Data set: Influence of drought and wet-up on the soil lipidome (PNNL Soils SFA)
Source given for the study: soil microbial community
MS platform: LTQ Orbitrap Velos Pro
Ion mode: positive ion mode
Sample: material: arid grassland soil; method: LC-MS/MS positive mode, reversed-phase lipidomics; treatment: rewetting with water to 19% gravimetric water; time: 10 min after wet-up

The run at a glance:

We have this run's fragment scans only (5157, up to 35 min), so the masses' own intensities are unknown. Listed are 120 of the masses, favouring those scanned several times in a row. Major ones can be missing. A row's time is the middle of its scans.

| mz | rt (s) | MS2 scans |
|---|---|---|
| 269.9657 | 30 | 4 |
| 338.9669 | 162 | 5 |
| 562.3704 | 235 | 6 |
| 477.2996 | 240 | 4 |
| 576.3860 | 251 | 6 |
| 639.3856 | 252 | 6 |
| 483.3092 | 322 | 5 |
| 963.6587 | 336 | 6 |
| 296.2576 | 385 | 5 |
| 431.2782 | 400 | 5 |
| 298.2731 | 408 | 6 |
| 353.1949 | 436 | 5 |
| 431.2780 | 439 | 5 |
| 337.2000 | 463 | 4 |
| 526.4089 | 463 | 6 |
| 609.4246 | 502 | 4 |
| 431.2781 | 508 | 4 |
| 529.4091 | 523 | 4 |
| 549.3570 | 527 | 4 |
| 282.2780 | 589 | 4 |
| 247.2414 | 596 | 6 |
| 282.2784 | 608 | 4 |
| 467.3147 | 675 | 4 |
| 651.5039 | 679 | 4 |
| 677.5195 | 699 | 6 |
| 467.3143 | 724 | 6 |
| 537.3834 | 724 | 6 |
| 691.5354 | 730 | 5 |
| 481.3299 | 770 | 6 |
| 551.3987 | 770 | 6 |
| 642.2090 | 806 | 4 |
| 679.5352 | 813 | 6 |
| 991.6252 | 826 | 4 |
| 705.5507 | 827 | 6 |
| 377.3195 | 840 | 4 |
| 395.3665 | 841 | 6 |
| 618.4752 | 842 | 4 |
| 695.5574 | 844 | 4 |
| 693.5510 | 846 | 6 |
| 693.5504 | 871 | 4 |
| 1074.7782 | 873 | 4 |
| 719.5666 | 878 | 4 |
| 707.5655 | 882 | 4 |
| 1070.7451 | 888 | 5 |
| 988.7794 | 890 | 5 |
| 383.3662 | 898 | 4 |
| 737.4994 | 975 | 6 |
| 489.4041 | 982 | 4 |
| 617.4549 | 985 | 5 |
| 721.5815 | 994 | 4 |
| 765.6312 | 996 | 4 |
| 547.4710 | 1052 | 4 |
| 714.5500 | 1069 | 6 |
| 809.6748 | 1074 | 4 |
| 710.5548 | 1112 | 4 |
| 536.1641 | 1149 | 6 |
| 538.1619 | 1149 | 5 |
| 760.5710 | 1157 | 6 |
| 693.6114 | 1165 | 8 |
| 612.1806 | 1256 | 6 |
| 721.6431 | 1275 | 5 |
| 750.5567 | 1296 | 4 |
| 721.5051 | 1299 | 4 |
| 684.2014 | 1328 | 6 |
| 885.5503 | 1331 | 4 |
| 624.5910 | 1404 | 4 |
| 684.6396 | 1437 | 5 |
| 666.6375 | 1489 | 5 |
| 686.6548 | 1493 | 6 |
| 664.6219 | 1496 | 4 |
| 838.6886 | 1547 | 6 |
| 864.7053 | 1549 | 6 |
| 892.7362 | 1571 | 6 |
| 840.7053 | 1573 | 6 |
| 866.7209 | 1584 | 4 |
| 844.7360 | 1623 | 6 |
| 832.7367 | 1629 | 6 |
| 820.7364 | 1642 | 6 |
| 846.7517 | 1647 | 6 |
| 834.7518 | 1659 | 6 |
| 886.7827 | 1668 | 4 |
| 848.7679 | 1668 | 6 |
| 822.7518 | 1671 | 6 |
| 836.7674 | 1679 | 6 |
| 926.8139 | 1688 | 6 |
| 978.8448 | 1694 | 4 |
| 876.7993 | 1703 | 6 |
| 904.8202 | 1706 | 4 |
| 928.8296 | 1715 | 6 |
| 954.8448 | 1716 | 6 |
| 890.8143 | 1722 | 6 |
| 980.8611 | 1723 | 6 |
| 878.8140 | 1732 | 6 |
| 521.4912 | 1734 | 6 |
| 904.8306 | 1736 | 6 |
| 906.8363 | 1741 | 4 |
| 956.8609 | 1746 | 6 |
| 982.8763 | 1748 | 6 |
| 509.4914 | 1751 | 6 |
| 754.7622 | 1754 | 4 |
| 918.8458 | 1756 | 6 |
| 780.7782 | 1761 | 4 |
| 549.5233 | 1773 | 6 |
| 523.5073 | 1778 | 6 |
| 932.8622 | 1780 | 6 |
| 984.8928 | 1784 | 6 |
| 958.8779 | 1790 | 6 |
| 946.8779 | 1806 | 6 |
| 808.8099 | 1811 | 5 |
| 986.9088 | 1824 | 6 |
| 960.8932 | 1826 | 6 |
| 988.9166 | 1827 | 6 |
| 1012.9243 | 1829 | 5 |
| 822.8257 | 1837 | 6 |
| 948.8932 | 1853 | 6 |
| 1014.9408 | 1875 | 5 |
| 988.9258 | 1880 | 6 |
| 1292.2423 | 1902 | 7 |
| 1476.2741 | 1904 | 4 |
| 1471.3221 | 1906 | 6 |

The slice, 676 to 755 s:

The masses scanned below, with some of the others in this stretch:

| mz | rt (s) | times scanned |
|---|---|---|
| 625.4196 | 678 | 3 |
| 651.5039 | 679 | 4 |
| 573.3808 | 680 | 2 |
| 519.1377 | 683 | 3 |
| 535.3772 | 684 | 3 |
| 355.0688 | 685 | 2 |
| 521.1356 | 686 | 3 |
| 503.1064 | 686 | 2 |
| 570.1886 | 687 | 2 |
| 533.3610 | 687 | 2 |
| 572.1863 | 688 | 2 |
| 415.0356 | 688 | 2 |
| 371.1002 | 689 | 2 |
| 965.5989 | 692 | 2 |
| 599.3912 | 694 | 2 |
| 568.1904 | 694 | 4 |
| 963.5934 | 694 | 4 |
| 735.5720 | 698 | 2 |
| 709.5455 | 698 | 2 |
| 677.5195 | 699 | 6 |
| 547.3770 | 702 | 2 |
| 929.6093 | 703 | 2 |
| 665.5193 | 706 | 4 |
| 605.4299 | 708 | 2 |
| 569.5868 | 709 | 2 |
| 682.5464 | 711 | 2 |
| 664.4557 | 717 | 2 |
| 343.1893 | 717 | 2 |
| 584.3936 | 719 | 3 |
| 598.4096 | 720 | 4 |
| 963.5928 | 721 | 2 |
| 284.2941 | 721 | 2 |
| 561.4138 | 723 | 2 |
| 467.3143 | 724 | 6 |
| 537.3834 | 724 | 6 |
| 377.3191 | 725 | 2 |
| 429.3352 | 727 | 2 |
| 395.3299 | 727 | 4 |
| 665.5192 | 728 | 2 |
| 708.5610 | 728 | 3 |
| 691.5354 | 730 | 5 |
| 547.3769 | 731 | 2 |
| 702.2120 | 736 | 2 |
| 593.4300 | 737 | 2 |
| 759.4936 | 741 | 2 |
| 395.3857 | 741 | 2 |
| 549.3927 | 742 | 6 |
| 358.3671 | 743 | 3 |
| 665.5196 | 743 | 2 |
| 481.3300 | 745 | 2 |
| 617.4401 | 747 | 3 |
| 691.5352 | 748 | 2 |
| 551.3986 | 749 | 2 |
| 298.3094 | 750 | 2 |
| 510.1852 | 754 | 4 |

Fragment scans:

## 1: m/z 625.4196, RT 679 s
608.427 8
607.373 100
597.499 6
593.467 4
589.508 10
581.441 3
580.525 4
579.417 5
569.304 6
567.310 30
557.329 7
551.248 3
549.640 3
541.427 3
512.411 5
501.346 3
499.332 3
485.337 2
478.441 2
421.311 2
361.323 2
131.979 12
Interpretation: Best ion formula, uncertain: C37H57N2O6+. A better scan would help confirm this.

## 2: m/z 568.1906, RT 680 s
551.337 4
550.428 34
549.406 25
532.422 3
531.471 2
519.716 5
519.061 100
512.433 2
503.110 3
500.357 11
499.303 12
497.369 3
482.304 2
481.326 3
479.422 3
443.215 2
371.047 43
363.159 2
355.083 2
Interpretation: Likely siloxane background ion. A better scan would help confirm this.

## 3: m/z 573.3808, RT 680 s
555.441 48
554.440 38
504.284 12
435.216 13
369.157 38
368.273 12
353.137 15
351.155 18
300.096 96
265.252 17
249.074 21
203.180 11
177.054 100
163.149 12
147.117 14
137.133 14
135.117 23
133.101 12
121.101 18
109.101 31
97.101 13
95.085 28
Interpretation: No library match. No confident formula. By mass alone: 163.149 C12H19+, 147.117 C11H15+, 137.133 C10H17+, 135.117 C10H15+, 133.101 C10H13+, 121.101 C9H13+, 109.101 C8H13+, 97.101 C7H13+, 95.085 C7H11+.

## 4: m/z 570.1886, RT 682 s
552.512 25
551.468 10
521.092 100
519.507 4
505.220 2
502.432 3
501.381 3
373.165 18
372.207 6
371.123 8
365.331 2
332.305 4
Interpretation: Best ion formula, uncertain: C28H32N3O8S+. Much of the strong signal is not assigned to this ion.

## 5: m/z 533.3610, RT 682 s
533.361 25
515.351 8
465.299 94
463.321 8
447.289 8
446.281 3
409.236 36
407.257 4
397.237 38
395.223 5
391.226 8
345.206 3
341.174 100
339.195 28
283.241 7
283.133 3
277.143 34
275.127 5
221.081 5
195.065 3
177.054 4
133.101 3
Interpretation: Best ion formula, uncertain: C35H49O4+.
Assigned peaks: 533.361 C35H49O4+ (precursor) | 515.351 C35H47O3+ (loss of H2O) | 465.299 C30H41O4+ (loss of C5H8) | 463.321 C31H43O3+ (loss of C4H6O) | 447.289 C30H39O3+ (loss of C5H10O) | 409.236 C26H33O4+ | 397.237 C25H33O4+ | 395.223 C25H31O4+ | 391.226 C26H31O3+ | 341.174 C21H25O4+ | 339.195 C22H27O3+ | 283.241 C21H31+ | 277.143 C16H21O4+ | 275.127 C16H19O4+ | 221.081 C12H13O4+ | 177.054 C10H9O3+

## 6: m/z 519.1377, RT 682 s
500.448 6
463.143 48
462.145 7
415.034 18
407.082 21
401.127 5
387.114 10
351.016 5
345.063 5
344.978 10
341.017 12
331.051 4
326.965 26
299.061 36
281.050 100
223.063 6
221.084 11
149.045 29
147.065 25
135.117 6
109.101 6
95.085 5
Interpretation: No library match. No confident formula. By mass alone: 135.117 C10H15+, 109.101 C8H13+.

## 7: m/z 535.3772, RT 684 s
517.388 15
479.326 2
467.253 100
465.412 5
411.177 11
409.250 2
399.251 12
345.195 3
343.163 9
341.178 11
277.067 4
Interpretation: Best ion formula, uncertain: C35H51O4+. A better scan would help confirm this. Much of the strong signal is not assigned to this ion.

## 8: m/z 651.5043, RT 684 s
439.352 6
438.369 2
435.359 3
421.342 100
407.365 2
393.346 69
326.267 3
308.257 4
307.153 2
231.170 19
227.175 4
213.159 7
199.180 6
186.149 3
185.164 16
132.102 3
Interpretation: Best ion formula, uncertain: C36H67N4O6+.
Assigned peaks: 439.352 C25H47N2O4+ | 421.342 C25H45N2O3+ | 393.346 C24H45N2O2+ | 308.257 C19H34NO2+ | 231.170 C11H23N2O3+ | 213.159 C11H21N2O2+ | 199.180 C11H23N2O+ | 185.164 C10H21N2O+

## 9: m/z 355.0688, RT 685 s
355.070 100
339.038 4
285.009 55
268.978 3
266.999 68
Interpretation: Likely siloxane background ion.

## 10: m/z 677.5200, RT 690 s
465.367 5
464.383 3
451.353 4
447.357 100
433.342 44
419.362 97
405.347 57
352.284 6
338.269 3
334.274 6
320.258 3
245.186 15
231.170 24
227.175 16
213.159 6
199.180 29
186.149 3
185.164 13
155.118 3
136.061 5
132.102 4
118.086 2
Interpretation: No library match. Candidate ion formulas, none certain: C36H74N2O7P+, score 0.23; C38H69N4O6+, score 0.11.

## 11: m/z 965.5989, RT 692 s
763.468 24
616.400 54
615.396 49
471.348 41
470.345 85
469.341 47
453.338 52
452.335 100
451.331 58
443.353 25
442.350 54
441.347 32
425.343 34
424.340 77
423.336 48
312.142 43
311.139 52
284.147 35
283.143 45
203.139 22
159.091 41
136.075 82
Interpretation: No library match. No confident formula. By mass alone: 159.091 C10H11N2+, 136.075 C8H10NO+.

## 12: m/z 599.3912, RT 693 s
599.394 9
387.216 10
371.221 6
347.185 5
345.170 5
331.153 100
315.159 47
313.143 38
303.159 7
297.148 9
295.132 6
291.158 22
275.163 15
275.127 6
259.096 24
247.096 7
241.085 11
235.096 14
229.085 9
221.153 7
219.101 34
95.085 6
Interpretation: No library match. Candidate ion formulas, none certain: C36H55O7+, score 0.48; C34H56NaO7+, score 0.09. By mass alone: 95.085 C7H11+.

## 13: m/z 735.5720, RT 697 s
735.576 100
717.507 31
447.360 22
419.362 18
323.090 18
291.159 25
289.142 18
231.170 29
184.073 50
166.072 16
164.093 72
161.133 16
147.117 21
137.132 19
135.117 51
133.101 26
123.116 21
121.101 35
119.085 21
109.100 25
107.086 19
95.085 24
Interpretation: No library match. No confident formula. By mass alone: 147.117 C11H15+, 137.132 C10H17+, 135.117 C10H15+, 133.101 C10H13+, 123.116 C9H15+, 121.101 C9H13+, 119.085 C9H11+, 109.100 C8H13+, 107.086 C8H11+, 95.085 C7H11+.

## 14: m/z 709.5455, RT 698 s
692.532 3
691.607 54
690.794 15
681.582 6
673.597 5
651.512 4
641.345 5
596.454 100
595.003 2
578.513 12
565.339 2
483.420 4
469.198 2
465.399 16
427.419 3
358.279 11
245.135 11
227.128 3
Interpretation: Likely formula C39H72N4O7 ([M+H]+, ion C39H73N4O7+). A better scan would help confirm this.
Assigned peaks: 596.454 C37H60N2O4+• | 578.513 C36H68NO4+ | 465.399 C23H53N4O5+

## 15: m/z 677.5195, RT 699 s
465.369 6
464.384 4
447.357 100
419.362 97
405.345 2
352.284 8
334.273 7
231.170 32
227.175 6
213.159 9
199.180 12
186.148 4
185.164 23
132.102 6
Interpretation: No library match. Candidate ion formulas, none certain: C36H74N2O7P+, score 0.14. By mass alone: 132.102 C6H14NO2+.

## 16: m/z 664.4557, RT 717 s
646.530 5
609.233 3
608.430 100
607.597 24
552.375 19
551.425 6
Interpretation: Best ion formula, uncertain: C42H64O4P+. The selected precursor is its M+1 isotope peak.

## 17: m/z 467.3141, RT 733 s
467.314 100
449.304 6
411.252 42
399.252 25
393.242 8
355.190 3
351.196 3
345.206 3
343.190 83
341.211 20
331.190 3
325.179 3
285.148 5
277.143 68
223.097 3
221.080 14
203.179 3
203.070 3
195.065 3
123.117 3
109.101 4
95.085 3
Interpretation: Best ion formula, uncertain: C30H43O4+. May be an in-source fragment.
Assigned peaks: 467.314 C30H43O4+ (precursor) | 449.304 C30H41O3+ (loss of H2O) | 411.252 C26H35O4+ (loss of C4H8) | 399.252 C25H35O4+ (loss of C5H8) | 393.242 C26H33O3+ (loss of C4H10O) | 345.206 C21H29O4+ | 343.190 C21H27O4+ | 341.211 C22H29O3+ | 285.148 C18H21O3+ | 277.143 C16H21O4+ | 221.080 C12H13O4+ | 109.101 C8H13+

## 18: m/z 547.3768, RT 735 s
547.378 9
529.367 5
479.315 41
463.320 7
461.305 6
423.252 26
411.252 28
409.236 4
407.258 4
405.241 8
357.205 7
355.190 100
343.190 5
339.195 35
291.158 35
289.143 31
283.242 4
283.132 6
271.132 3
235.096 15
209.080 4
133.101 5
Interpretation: Best ion formula, uncertain: C36H51O4+. This ion alone may not settle the call.
Assigned peaks: 547.378 C36H51O4+ (precursor) | 529.367 C36H49O3+ (loss of H2O) | 479.315 C31H43O4+ (loss of C5H8) | 463.320 C31H43O3+ (loss of C5H8O) | 461.305 C31H41O3+ (loss of C5H10O) | 423.252 C27H35O4+ | 411.252 C26H35O4+ | 409.236 C26H33O4+ | 405.241 C27H33O3+ | 357.205 C22H29O4+ | 355.190 C22H27O4+ | 343.190 C21H27O4+ | 339.195 C22H27O3+ | 291.158 C17H23O4+ | 289.143 C17H21O4+ | 283.242 C21H31+ | 283.132 C18H19O3+ | 235.096 C13H15O4+ | 209.080 C11H13O4+ | 133.101 C10H13+

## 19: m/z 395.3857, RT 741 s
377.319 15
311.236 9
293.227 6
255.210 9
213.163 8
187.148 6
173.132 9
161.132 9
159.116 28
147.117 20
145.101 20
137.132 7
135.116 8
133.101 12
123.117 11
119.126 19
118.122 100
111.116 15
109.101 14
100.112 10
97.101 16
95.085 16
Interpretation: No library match. No confident formula. By mass alone: 173.132 C13H17+, 161.132 C12H17+, 159.116 C12H15+, 147.117 C11H15+, 145.101 C11H13+, 137.132 C10H17+, 135.116 C10H15+, 133.101 C10H13+, 123.117 C9H15+, 118.122 C6H16NO+, 111.116 C8H15+, 109.101 C8H13+, 100.112 C6H14N+, 97.101 C7H13+, 95.085 C7H11+.

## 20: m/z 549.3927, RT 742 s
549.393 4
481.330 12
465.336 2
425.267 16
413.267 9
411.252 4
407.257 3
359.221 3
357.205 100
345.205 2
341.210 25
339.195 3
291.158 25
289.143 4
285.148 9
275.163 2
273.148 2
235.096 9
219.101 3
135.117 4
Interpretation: Best ion formula, uncertain: C36H53O4+.
Assigned peaks: 549.393 C36H53O4+ (precursor) | 481.330 C31H45O4+ (loss of C5H8) | 425.267 C27H37O4+ | 413.267 C26H37O4+ | 411.252 C26H35O4+ | 357.205 C22H29O4+ | 341.210 C22H29O3+ | 291.158 C17H23O4+ | 285.148 C18H21O3+ | 235.096 C13H15O4+

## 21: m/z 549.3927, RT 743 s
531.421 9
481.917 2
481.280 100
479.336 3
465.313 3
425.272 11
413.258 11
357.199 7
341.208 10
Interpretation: Best ion formula, uncertain: C36H53O4+. A better scan would help confirm this. Much of the strong signal is not assigned to this ion.

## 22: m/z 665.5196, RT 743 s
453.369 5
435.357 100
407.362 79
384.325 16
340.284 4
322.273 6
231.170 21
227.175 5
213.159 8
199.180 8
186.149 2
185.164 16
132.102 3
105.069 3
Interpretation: Likely formula C37H68N4O6 ([M+H]+, ion C37H69N4O6+).
Assigned peaks: 453.369 C26H49N2O4+ | 435.357 C26H47N2O3+ | 407.362 C25H47N2O2+ | 384.325 C26H42NO+ | 322.273 C20H36NO2+ | 231.170 C11H23N2O3+ | 227.175 C12H23N2O2+ | 213.159 C11H21N2O2+ | 199.180 C11H23N2O+ | 185.164 C10H21N2O+

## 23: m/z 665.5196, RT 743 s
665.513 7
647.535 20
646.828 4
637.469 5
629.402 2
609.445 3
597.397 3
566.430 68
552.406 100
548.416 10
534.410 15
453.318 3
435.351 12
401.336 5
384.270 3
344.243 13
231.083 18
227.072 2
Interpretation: Best ion formula, uncertain: C37H69N4O6+. A better scan would help confirm this.

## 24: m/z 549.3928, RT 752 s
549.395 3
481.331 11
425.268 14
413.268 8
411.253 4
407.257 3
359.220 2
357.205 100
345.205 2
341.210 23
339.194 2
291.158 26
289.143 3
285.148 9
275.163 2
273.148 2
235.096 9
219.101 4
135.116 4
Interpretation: Best ion formula, uncertain: C36H53O4+. Class: Prenol lipids.
Assigned peaks: 549.395 C36H53O4+ (precursor) | 481.331 C31H45O4+ (loss of C5H8) | 425.268 C27H37O4+ | 413.268 C26H37O4+ | 411.253 C26H35O4+ | 357.205 C22H29O4+ | 341.210 C22H29O3+ | 291.158 C17H23O4+ | 285.148 C18H21O3+ | 235.096 C13H15O4+ | 135.116 C10H15+

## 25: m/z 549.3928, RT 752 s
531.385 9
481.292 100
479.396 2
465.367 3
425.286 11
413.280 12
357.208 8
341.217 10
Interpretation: Best ion formula, uncertain: C36H53O4+. A better scan would help confirm this. Much of the strong signal is not assigned to this ion.

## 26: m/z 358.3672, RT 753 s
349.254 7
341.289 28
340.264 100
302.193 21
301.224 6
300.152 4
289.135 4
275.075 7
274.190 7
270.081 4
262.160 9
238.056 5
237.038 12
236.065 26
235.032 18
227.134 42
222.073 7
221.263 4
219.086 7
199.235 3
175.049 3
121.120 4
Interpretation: Best ion formula, uncertain: C22H48NO2+.

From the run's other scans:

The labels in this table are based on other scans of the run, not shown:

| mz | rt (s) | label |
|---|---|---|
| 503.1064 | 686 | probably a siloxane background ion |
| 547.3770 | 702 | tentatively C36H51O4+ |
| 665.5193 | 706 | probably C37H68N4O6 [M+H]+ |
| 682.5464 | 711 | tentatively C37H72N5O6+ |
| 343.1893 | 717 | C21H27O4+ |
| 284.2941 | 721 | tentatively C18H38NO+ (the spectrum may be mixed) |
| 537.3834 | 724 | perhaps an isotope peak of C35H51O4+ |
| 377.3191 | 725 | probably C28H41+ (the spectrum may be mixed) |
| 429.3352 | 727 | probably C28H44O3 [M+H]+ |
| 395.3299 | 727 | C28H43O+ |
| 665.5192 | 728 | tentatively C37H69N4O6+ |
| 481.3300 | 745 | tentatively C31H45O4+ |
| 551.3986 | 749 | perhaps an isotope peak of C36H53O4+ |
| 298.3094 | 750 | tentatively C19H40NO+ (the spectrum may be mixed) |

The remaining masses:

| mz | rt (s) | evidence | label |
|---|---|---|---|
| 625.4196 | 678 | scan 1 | tentatively C37H57N2O6+ |
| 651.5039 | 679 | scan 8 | tentatively C36H67N4O6+ |
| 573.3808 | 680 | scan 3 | unknown |
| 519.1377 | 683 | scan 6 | unknown |
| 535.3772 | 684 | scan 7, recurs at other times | tentatively C35H51O4+ (the spectrum may be mixed) (perhaps background, or a peak's tail) |
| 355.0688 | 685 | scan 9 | probably a siloxane background ion |
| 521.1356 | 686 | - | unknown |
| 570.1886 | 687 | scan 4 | tentatively C28H32N3O8S+ (the spectrum may be mixed) |
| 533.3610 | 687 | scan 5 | tentatively C35H49O4+ |
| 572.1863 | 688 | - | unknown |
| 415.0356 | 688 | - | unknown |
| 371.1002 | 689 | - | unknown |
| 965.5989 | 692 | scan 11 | unknown |
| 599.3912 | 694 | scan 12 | unknown |
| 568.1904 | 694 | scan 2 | probably a siloxane background ion |
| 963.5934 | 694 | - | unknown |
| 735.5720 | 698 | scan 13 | unknown |
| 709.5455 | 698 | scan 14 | probably C39H72N4O7 [M+H]+ |
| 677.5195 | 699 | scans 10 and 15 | unknown |
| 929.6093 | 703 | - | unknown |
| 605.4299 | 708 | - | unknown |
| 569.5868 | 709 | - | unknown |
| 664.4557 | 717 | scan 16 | perhaps an isotope peak of C42H64O4P+ |
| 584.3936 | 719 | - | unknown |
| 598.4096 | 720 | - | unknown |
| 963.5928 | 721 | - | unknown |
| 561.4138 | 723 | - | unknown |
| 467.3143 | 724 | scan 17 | tentatively C30H43O4+ |
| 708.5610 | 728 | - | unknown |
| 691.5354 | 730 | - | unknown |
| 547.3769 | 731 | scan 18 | tentatively C36H51O4+ |
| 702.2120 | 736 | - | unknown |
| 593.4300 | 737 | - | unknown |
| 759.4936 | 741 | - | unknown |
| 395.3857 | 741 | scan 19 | unknown |
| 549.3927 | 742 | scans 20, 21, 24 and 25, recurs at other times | tentatively C36H53O4+ (perhaps background, or a peak's tail) |
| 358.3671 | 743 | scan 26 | tentatively C22H48NO2+ |
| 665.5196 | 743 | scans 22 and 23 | probably C37H68N4O6 [M+H]+ |
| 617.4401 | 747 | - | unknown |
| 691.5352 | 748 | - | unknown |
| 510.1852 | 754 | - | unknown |